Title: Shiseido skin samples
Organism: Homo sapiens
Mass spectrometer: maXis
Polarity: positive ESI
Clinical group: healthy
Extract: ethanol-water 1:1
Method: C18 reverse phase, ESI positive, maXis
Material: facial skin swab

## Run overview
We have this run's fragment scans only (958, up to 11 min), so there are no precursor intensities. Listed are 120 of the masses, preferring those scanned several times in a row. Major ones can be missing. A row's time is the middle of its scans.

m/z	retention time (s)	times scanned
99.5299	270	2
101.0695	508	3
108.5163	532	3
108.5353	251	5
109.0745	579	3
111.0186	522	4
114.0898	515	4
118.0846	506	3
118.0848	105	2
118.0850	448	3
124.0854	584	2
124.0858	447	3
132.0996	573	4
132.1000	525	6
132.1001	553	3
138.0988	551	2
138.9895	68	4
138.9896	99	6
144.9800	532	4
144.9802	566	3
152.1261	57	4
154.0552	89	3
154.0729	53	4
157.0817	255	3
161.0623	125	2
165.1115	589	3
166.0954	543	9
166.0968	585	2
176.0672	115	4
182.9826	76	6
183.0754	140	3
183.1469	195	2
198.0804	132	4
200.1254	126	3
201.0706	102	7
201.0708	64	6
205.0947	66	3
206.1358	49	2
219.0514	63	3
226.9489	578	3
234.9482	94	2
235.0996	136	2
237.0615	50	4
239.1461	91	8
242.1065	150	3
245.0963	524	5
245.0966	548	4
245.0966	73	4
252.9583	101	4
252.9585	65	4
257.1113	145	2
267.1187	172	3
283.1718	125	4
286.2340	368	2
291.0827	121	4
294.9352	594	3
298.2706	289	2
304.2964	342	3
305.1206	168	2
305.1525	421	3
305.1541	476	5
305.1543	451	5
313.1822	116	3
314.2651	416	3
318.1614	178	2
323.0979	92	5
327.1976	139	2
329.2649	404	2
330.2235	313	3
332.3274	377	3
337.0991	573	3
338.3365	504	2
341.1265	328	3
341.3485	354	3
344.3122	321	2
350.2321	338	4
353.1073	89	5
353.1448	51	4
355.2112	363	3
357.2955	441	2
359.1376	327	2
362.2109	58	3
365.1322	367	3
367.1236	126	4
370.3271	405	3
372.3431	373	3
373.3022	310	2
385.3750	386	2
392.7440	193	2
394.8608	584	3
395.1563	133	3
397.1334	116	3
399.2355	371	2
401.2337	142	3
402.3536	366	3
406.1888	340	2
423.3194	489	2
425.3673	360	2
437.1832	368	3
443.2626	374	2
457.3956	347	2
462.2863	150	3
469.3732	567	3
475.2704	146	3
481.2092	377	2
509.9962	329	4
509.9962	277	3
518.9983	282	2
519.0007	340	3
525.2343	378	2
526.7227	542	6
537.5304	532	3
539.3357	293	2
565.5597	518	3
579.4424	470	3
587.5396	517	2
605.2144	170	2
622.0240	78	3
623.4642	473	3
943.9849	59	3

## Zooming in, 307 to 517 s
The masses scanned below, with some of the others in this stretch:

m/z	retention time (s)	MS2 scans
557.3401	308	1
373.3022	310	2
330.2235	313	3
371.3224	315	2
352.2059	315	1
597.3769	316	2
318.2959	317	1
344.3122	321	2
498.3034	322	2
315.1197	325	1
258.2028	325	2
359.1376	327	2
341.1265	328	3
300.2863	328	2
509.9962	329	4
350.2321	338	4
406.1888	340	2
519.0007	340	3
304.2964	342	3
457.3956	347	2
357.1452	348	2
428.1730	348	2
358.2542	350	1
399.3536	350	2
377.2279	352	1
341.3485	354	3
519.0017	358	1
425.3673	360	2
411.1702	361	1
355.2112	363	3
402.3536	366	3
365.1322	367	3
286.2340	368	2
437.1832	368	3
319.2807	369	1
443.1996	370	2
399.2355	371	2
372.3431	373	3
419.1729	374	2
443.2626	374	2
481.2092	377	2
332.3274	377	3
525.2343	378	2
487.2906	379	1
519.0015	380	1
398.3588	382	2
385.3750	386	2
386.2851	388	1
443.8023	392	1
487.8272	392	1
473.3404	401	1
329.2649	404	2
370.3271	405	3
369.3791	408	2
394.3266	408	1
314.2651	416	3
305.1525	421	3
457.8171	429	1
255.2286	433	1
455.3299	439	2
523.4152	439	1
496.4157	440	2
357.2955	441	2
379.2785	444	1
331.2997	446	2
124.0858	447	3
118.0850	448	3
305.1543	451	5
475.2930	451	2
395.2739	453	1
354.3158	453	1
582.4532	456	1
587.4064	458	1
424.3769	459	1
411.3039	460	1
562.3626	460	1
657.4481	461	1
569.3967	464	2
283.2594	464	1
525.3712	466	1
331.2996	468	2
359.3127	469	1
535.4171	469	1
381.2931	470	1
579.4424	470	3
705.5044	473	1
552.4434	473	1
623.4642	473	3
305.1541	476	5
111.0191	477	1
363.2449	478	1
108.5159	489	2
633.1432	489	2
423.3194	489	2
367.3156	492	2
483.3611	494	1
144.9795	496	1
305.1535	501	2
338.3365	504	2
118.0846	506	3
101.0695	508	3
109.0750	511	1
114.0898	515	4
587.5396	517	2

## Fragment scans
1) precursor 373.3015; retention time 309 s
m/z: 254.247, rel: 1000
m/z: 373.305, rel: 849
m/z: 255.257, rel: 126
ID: C20H41N2O4+; most likely C20H40N2O4 as [M+H]+. No structure assigned. (p = 0.80). Likely class: Carboxylic acids and derivatives.
Possible structures for C20H40N2O4 [M+H]+ (probability):
  CCCCCCCCCCCCCC(=O)NCCN(CCO)CC(=O)O, p=0.41
  CCCCCCCCCCCC(=O)N(CC)CCN(CCO)CC(=O)O, p=0.10
  CCCCCCCCCCCCCC(=O)NCCN(CC(=O)O)C(C)O, p=0.04
  other, p=0.45
Assigned peaks:
  373.305 C20H41N2O4+ precursor
  254.247 C16H32NO+ (C4H9NO3 lost)

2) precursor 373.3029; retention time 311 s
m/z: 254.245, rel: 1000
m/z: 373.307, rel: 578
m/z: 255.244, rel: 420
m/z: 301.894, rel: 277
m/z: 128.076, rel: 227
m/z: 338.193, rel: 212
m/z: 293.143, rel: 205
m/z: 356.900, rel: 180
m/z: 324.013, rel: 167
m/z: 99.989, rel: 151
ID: Best ion formula, uncertain: C20H41N2O4+. A better scan would help confirm this.

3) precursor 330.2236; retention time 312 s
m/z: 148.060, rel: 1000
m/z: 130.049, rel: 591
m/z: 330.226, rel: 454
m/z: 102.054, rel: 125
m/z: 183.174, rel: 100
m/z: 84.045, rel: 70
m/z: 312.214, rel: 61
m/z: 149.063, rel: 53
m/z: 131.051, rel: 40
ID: Best ion formula, uncertain: C17H32NO5+. (p = 0.80).
Assigned peaks:
  330.226 C17H32NO5+ precursor
  312.214 C17H30NO4+ (H2O lost)
  183.174 C12H23O+ (C5H9NO4 lost)
  148.060 C5H10NO4+ (C12H22O lost)
  130.049 C5H8NO3+
  102.054 C4H8NO2+
  84.045 C4H6NO+

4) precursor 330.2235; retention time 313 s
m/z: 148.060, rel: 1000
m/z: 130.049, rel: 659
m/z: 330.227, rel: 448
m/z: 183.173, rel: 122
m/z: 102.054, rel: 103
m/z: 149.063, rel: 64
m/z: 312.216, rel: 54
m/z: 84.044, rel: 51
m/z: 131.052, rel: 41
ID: Best ion formula, uncertain: C17H32NO5+. (p = 0.80).
Assigned peaks:
  330.227 C17H32NO5+ precursor
  312.216 C17H30NO4+ (H2O lost)
  183.173 C12H23O+ (C5H9NO4 lost)
  148.060 C5H10NO4+ (C12H22O lost)
  130.049 C5H8NO3+
  102.054 C4H8NO2+
  84.044 C4H6NO+

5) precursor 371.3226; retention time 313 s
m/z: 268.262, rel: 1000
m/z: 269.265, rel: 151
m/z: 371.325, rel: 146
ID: Best ion formula, uncertain: C21H43N2O3+. (p = 0.77).
Assigned peaks:
  371.325 C21H43N2O3+ precursor
  268.262 C17H34NO+ (C4H9NO2 lost)

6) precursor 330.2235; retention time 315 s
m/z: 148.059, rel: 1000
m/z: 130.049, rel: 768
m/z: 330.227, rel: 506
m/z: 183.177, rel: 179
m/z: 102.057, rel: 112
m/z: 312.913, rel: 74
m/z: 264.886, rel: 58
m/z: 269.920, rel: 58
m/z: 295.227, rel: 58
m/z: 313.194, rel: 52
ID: Best ion formula, uncertain: C17H32NO5+. (p = 0.80).
Assigned peaks:
  330.227 C17H32NO5+ precursor
  183.177 C12H23O+ (C5H9NO4 lost)
  148.059 C5H10NO4+ (C12H22O lost)
  130.049 C5H8NO3+
  102.057 C4H8NO2+

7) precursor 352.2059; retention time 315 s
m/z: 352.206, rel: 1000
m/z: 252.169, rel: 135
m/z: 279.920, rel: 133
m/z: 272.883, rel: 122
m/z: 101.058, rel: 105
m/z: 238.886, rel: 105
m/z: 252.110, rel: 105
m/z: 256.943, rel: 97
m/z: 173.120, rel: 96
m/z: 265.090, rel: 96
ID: Best ion formula, uncertain: C17H31NNaO5+. This ion alone may not settle the call.

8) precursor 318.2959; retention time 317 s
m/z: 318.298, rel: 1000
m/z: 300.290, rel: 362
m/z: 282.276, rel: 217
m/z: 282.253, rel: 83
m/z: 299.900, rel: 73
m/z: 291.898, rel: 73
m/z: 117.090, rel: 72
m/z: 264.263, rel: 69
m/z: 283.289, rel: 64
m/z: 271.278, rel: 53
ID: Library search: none. Formula: undetermined. Precursor loses 2 H2O to 282.276, 3 H2O to 264.263.

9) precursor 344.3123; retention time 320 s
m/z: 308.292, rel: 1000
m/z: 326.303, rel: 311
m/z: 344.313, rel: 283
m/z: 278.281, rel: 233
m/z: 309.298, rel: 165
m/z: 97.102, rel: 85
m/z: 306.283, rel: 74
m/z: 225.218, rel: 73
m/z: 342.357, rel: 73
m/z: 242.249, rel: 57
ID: Composition C20H42NO3+; not identified further. A better scan would help confirm this. (p = 0.96).
Assigned peaks:
  344.313 C20H42NO3+ precursor
  326.303 C20H40NO2+ (H2O lost)
  308.292 C20H38NO+ (2 H2O lost)
  278.281 C19H36N+
  242.249 C15H32NO+ (C5H10O2 lost)
  97.102 C7H13+

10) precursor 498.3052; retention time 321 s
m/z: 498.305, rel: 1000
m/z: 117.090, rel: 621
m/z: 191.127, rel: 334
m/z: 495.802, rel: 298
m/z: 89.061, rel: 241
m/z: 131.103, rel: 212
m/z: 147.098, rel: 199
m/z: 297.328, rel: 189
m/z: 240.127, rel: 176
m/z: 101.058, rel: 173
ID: Best ion formula, uncertain: C21H44N3O10+. A better scan would help confirm this. (p = 0.74).
Possible structures for C21H43N3O10 [M+H]+ (probability):
  COCCOCCOCCOCCOCCOCCOCCOCCOCCOCCN=[N+]=[N-], p=0.25
  other, p=0.75
Assigned peaks:
  498.305 C21H44N3O10+ precursor
  191.127 C9H19O4+
  117.090 C6H13O2+
  89.061 C4H9O2+

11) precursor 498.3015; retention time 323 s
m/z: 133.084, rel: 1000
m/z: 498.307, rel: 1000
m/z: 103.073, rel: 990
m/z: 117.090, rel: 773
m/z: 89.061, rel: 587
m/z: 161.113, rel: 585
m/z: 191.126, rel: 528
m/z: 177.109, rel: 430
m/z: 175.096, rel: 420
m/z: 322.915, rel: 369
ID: C21H44N3O10+; most likely C21H43N3O10 as [M+H]+. No structure assigned. A better scan would help confirm this. (p = 0.71).
Possible structures for C21H43N3O10 [M+H]+ (probability):
  COCCOCCOCCOCCOCCOCCOCCOCCOCCOCCN=[N+]=[N-], p=0.25
  other, p=0.75
Assigned peaks:
  498.307 C21H44N3O10+ precursor
  175.096 C8H15O4+
  117.090 C6H13O2+
  89.061 C4H9O2+

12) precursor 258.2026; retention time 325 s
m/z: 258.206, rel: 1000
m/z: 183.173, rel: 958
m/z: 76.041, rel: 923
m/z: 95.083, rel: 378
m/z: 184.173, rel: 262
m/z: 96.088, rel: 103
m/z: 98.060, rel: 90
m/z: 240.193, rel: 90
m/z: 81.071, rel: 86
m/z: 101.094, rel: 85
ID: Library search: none. Formula: undetermined. Low-mass fragments fit 81.071 C6H9+.

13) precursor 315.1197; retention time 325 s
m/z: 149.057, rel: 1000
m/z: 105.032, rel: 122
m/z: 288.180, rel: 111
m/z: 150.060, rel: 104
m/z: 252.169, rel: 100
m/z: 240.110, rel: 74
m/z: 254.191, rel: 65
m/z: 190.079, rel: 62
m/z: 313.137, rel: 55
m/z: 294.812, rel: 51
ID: Best ion formula, uncertain: C18H19O5+. A better scan would help confirm this. Some main peaks are unassigned, so the spectrum may be mixed.

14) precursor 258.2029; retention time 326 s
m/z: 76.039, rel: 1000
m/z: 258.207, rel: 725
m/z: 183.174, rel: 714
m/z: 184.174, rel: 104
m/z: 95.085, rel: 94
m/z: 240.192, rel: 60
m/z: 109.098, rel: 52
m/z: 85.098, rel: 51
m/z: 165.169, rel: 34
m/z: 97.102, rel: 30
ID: C14H28NO3+; most likely C14H27NO3 as [M+H]+. No structure assigned. (p = 0.76).
Possible structures for C14H27NO3 [M+H]+ (probability):
  N-Lauroylglycine, CCCCCCCCCCCC(=O)NCC(=O)O, p=0.24
  other, p=0.76
Assigned peaks:
  258.207 C14H28NO3+ precursor
  183.174 C12H23O+ (C2H5NO2 lost)
  95.085 C7H11+ (C7H17NO3 lost)
  76.039 C2H6NO2+ (C12H22O lost)

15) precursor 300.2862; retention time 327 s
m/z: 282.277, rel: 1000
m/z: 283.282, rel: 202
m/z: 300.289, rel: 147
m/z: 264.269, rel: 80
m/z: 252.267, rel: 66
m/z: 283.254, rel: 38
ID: Best ion formula, uncertain: C18H38NO2+. (p = 0.80).
Assigned peaks:
  300.289 C18H38NO2+ precursor
  282.277 C18H36NO+ (H2O lost)
  264.269 C18H34N+ (2 H2O lost)
  252.267 C17H34N+ (CH4O2 lost)

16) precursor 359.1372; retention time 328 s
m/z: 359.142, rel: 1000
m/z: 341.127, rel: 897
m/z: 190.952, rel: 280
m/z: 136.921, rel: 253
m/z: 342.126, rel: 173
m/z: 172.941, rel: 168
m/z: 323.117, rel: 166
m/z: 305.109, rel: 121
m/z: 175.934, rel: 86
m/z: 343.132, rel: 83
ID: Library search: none. Tentative formulas, best first: C13H29O7P2+ 0.25. Precursor loses H2O to 341.127, 2 H2O to 323.117.

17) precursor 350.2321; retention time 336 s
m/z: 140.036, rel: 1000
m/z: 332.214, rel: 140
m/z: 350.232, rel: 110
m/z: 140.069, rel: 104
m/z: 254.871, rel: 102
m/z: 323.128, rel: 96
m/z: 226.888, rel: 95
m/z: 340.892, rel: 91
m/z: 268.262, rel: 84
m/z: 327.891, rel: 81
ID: Best ion formula, uncertain: C17H36NO4S+. A better scan would help confirm this. Some main peaks are unassigned, so the spectrum may be mixed.

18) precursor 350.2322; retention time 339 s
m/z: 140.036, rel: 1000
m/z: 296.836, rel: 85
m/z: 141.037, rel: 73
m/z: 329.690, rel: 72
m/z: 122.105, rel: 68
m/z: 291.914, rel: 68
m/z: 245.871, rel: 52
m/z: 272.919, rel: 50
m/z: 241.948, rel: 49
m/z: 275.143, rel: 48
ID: Composition C17H36NO4S+; not identified further. A better scan would help confirm this.

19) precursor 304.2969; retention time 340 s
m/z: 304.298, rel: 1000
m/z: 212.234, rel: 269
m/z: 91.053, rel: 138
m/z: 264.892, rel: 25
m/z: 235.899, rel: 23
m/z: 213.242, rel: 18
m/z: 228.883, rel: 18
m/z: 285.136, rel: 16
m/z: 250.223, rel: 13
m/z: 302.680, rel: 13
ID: Composition C21H38N+; not identified further. A better scan would help confirm this.

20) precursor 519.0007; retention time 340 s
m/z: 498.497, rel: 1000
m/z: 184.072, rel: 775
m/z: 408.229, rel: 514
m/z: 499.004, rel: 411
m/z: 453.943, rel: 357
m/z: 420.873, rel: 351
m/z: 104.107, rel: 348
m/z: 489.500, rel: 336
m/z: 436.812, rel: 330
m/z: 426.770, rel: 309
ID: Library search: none. Formula: undetermined. Low-mass fragments fit 104.107 C5H14NO+. Often a marker: 104.107 (choline); isomers are possible.

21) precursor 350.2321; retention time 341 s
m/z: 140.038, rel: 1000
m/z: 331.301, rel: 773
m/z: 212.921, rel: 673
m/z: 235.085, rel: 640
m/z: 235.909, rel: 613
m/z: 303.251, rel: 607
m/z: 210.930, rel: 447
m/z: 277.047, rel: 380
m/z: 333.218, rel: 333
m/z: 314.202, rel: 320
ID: Best ion formula, uncertain: C17H36NO4S+. A better scan would help confirm this.

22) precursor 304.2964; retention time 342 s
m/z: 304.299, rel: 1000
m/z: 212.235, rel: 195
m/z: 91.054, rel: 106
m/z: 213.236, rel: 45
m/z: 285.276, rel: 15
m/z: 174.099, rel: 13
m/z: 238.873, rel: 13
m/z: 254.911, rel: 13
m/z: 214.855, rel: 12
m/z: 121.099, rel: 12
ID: Composition C21H38N+; not identified further. (p = 0.95). Likely class: Benzene and substituted derivatives. A better scan would help confirm this.
Assigned peaks:
  304.299 C21H38N+ precursor
  212.235 C14H30N+ (C7H8 lost)
  91.054 C7H7+

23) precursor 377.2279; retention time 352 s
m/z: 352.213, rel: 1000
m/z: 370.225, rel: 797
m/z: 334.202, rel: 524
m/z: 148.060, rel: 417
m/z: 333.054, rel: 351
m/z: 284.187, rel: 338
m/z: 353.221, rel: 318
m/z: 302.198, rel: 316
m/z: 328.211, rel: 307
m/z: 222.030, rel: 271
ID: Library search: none. Formula: undetermined. Precursor loses C2H5NO2 to 302.198.

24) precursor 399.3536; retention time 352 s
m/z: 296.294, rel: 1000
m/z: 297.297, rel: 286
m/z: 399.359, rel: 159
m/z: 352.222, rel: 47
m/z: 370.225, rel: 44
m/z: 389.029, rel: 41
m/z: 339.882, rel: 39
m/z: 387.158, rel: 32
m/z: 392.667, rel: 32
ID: [M+H]+ of C23H46N2O3; probably pendecamaine, CCCCCCCCCCCCCCCC(=O)NCCC[N+](C)(C)CC(=O)[O-] or a near isomer. A better scan would help confirm this. (p = 0.74).
Assigned peaks:
  399.359 C23H47N2O3+ precursor
  296.294 C19H38NO+ (C4H9NO2 lost)

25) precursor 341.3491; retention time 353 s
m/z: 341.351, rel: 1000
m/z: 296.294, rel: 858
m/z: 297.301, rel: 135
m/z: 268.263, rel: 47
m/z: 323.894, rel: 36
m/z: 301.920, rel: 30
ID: Best ion formula, uncertain: C21H45N2O+. A better scan would help confirm this. (p = 0.71).
Possible structures for C21H44N2O [M+H]+ (probability):
  N-[3-(dimethylamino)propyl]hexadecanamide, CCCCCCCCCCCCCCCC(=O)NCCCN(C)C, p=0.28
  N-[2-(dimethylamino)ethyl]heptadecanamide, CCCCCCCCCCCCCCCCC(=O)NCCN(C)C, p=0.03
  other, p=0.69
Assigned peaks:
  341.351 C21H45N2O+ precursor
  296.294 C19H38NO+ (C2H7N lost)
  268.263 C17H34NO+ (C4H11N lost)

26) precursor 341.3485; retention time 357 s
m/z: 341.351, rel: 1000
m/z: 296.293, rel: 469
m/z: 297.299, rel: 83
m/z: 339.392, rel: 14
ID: C21H45N2O+; most likely C21H44N2O as [M+H]+. No structure assigned. A better scan would help confirm this. (p = 0.80).
Possible structures for C21H44N2O [M+H]+ (probability):
  N-[3-(dimethylamino)propyl]hexadecanamide, CCCCCCCCCCCCCCCC(=O)NCCCN(C)C, p=0.32
  N-[2-(dimethylamino)ethyl]heptadecanamide, CCCCCCCCCCCCCCCCC(=O)NCCN(C)C, p=0.04
  other, p=0.64
Assigned peaks:
  341.351 C21H45N2O+ precursor
  296.293 C19H38NO+ (C2H7N lost)

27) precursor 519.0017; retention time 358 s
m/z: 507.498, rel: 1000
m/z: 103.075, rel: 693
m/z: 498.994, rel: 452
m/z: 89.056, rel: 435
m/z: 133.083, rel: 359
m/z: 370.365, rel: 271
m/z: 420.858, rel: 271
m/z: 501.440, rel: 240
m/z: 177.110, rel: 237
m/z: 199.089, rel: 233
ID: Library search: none. Formula: undetermined. Precursor loses HF to 498.994.

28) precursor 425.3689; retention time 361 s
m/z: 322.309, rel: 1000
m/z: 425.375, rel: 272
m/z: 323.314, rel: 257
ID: [M+H]+ of C25H48N2O3; a weak lead is CCCCCCCCC=CCCCCCCCC(=O)NCCC[N+](C)(C)CC(=O)[O-] or something close to it. A better scan would help confirm this. (p = 0.61).
Assigned peaks:
  425.375 C25H49N2O3+ precursor
  322.309 C21H40NO+ (C4H9NO2 lost)

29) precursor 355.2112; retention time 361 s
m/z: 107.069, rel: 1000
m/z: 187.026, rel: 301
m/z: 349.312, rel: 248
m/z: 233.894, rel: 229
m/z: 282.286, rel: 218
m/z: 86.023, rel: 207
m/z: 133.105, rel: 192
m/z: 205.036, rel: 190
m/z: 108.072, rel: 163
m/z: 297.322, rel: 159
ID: Best ion formula, uncertain: C16H35O6S+. A better scan would help confirm this. Some main peaks are unassigned, so the spectrum may be mixed.

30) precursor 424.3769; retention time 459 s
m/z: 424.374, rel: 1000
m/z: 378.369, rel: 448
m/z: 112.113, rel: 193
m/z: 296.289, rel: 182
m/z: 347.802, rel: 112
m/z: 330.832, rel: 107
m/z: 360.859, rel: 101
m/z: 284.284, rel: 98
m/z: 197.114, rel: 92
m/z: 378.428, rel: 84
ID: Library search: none. Formula: undetermined. Precursor loses CH2O2 to 378.369. Low-mass fragments fit 112.113 C7H14N+.

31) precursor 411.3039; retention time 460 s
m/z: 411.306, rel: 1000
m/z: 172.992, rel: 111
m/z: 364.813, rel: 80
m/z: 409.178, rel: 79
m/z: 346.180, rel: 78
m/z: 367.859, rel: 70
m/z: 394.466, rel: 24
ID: Best ion formula, uncertain: C22H44NaO5+. This ion alone may not settle the call.

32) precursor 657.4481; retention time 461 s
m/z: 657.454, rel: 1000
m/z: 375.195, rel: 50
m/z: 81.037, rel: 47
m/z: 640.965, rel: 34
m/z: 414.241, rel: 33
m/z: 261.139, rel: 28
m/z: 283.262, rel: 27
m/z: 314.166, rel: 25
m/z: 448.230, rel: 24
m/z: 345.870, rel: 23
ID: Best ion formula, uncertain: C34H66NaO10+. This ion alone may not settle the call.

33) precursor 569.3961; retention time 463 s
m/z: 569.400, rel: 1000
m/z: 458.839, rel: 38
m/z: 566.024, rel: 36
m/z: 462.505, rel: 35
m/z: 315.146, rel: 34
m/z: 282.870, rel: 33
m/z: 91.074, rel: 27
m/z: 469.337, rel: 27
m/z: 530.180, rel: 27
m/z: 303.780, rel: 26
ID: Best ion formula, uncertain: C30H58NaO8+. This ion alone may not settle the call.

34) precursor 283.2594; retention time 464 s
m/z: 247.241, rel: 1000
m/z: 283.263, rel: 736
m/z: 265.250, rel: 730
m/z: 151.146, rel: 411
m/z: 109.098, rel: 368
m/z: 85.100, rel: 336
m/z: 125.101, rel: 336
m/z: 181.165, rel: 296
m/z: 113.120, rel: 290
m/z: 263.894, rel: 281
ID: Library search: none. Formula: undetermined. Precursor loses H2O to 265.250. Low-mass fragments fit 85.100 C6H13+.

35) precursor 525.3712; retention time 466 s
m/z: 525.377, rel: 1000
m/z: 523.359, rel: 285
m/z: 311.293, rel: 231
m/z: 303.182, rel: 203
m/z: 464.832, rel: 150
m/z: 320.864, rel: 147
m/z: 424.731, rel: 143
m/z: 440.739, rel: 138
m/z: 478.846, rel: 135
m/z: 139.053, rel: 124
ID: Best ion formula, uncertain: C28H54NaO7+. A better scan would help confirm this.

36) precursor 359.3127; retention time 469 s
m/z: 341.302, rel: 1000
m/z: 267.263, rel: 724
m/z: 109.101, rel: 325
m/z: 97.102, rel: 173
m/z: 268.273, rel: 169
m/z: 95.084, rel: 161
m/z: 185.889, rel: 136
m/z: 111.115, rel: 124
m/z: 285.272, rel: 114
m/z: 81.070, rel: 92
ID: C21H43O4+; most likely C21H42O4 as [M+H]+. No structure assigned. A better scan would help confirm this. (p = 0.75).
Assigned peaks:
  341.302 C21H41O3+ (H2O lost)
  109.101 C8H13+
  97.102 C7H13+
  95.084 C7H11+
  81.070 C6H9+

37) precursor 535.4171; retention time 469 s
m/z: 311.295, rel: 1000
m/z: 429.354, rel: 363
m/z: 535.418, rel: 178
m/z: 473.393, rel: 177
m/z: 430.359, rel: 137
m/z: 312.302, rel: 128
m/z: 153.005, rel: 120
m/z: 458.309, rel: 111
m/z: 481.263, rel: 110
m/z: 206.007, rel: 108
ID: C29H59O8+; most likely C29H58O8 as [M+H]+. No structure assigned. (p = 0.90). Likely class: Glycerolipids. A better scan would help confirm this.
Assigned peaks:
  535.418 C29H59O8+ precursor
  429.354 C25H49O5+ (C4H10O3 lost)
  311.295 C20H39O2+

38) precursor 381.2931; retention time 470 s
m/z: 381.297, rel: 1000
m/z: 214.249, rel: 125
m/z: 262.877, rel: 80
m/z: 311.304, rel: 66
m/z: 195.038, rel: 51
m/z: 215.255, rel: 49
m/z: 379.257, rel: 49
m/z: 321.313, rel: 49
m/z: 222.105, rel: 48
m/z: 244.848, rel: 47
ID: Comes out with scan 36, and the two masses fit one molecule, C21H42O4, as [M+H]+ there and [M+Na]+ here. That would make the ion C21H42NaO4+.

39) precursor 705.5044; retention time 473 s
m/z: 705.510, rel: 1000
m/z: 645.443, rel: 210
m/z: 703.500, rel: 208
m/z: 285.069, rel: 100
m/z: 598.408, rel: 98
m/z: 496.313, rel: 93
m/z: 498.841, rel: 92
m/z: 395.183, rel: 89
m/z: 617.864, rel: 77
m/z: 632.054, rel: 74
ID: Best ion formula, uncertain: C36H74NaO11+. This ion alone may not settle the call.

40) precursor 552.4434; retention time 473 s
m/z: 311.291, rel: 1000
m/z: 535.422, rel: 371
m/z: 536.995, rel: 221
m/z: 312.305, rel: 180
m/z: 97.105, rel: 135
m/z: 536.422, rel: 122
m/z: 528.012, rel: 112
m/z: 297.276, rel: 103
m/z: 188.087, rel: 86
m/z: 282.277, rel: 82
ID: Elutes with scan 37, and the two masses fit one molecule, C29H58O8, as [M+H]+ there and [M+NH4]+ here. The ion is then C29H62NO8+.

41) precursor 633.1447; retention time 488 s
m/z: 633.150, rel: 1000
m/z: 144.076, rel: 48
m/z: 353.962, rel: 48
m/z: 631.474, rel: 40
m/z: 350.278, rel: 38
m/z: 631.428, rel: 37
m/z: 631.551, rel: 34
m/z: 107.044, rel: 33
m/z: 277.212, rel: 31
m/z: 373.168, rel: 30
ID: Best ion formula, uncertain: C27H30NaO16+. A better scan would help confirm this.

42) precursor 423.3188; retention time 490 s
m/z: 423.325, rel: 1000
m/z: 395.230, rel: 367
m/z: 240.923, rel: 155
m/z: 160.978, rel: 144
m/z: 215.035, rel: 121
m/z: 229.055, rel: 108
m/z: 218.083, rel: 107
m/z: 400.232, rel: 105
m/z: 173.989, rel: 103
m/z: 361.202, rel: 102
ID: Best ion formula, uncertain: C27H44NaO2+. This ion alone may not settle the call. Some main peaks are unassigned, so the spectrum may be mixed.

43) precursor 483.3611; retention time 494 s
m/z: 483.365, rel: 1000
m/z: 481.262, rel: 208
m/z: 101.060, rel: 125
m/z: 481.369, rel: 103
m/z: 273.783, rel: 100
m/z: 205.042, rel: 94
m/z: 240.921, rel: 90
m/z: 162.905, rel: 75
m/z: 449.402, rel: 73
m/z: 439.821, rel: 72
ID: Best ion formula, uncertain: C26H52NaO6+. This ion alone may not settle the call.

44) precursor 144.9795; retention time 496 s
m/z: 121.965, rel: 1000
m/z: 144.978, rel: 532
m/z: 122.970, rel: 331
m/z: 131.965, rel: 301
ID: Reads as inorganic or metal-containing ion. (p = 0.80)

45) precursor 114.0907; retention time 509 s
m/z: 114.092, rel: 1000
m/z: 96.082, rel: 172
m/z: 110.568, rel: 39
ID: C6H12NO+; most likely C6H11NO as [M+H]+. No structure assigned. A better scan would help confirm this. (p = 0.76).
Possible structures for C6H11NO [M+H]+ (probability):
  N-Formylpiperidine, O=CN1CCCCC1, p=0.27
  3-methyl-2-(methylamino)but-3-enal, C=C(C)C(C=O)NC, p=0.09
  N-[(E)-pent-2-en-3-yl]formamide, CC=C(CC)NC=O, p=0.05
  other, p=0.59
Assigned peaks:
  114.092 C6H12NO+ precursor
  96.082 C6H10N+ (H2O lost)

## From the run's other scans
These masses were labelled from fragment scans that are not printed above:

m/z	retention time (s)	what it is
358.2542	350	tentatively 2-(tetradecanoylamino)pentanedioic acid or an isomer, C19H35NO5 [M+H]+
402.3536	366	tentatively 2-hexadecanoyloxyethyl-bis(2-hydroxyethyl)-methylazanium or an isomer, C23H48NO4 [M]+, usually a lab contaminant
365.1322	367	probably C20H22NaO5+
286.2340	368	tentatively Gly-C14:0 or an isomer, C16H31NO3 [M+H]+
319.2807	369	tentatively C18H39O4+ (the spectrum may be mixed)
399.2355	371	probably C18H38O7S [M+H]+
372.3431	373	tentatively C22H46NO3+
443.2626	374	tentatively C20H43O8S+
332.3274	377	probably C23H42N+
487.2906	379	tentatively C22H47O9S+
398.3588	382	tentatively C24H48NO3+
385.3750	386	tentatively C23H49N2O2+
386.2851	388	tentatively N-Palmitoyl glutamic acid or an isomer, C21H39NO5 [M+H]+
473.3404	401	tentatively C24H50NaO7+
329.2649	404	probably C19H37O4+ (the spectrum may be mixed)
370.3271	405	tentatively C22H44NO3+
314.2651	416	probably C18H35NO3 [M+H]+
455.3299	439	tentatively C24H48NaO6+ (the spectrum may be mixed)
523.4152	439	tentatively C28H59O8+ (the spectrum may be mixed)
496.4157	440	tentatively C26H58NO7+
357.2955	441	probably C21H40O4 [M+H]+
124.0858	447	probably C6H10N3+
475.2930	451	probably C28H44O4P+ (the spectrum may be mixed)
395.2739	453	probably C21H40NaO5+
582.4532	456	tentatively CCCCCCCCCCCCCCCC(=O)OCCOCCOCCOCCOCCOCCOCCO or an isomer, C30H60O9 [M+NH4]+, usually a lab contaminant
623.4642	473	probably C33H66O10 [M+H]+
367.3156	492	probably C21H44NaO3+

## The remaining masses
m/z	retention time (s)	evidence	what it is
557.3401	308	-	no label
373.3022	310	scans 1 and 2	probably C20H40N2O4 [M+H]+
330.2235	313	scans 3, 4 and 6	tentatively C17H32NO5+
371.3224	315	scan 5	tentatively C21H43N2O3+
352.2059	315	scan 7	tentatively C17H31NNaO5+
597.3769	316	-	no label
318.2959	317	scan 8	no label
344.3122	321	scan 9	probably C20H42NO3+
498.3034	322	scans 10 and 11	probably C21H43N3O10 [M+H]+
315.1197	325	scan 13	tentatively C18H19O5+ (the spectrum may be mixed)
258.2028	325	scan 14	probably C14H27NO3 [M+H]+
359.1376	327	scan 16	no label
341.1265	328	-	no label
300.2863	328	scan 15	tentatively C18H38NO2+
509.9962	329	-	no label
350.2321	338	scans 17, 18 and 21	tentatively C17H36NO4S+ (the spectrum may be mixed)
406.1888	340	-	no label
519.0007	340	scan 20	no label
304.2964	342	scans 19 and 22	probably C21H38N+
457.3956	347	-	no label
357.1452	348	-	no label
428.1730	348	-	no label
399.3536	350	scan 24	likely pendecamaine or an isomer, C23H46N2O3 [M+H]+, usually a lab contaminant
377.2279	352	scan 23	no label
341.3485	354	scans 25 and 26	probably C21H44N2O [M+H]+
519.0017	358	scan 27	no label
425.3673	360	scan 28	tentatively CCCCCCCCC=CCCCCCCCC(=O)NCCC[N+](C)(C)CC(=O)[O-] or an isomer, C25H48N2O3 [M+H]+, usually a lab contaminant
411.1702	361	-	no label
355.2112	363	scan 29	tentatively C16H35O6S+ (the spectrum may be mixed)
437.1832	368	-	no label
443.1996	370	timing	probably [M+2Na-H]+ of the molecule that gives 399.2355 (C18H38O7S)
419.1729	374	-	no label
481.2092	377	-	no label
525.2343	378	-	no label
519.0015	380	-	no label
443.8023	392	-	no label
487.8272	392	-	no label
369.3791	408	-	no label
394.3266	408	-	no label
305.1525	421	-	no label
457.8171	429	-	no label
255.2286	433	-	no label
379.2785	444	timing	probably [M+Na]+ of the molecule that gives 357.2955 (C21H40O4)
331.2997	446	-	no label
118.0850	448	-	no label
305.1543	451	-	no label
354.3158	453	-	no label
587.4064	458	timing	probably [M+Na]+ of the molecule that gives 582.4532 (tentatively CCCCCCCCCCCCCCCC(=O)OCCOCCOCCOCCOCCOCCOCCO or an isomer), usually a lab contaminant
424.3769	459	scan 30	no label
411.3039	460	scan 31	tentatively C22H44NaO5+
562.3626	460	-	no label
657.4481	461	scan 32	tentatively C34H66NaO10+
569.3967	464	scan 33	tentatively C30H58NaO8+
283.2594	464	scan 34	no label
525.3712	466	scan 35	tentatively C28H54NaO7+
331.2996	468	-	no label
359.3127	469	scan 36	probably C21H42O4 [M+H]+
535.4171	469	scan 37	probably C29H58O8 [M+H]+
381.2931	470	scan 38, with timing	probably [M+Na]+ of the molecule that gives 359.3127 (C21H42O4)
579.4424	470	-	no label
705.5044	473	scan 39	tentatively C36H74NaO11+
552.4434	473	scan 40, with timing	probably [M+NH4]+ of the molecule that gives 535.4171 (C29H58O8)
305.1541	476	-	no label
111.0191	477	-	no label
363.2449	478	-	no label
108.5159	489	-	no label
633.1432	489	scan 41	tentatively C27H30NaO16+
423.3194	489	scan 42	tentatively C27H44NaO2+ (the spectrum may be mixed)
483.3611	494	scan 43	tentatively C26H52NaO6+
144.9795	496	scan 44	probably an inorganic or metal-containing ion
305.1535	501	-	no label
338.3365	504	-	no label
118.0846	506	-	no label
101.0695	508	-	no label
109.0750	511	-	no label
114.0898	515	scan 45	probably C6H11NO [M+H]+
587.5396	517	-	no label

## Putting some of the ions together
- At 371 s, 2 masses probably come from one molecule, C18H38O7S: 399.2355 [M+H]+ and 443.1996 [M+2Na-H]+.
- At 441 s, 2 masses probably come from one molecule, C21H40O4: 357.2955 [M+H]+ and 379.2785 [M+Na]+.
- At 456 s, 2 masses probably come from one molecule, tentatively CCCCCCCCCCCCCCCC(=O)OCCOCCOCCOCCOCCOCCOCCO or an isomer (C30H60O9), usually a lab contaminant: 582.4532 [M+NH4]+ and 587.4064 [M+Na]+.
- At 469 s, 2 masses probably come from one molecule, C21H42O4: 359.3127 [M+H]+ and 381.2931 [M+Na]+.
- At 469 s, 2 masses probably come from one molecule, C29H58O8: 535.4171 [M+H]+ and 552.4434 [M+NH4]+.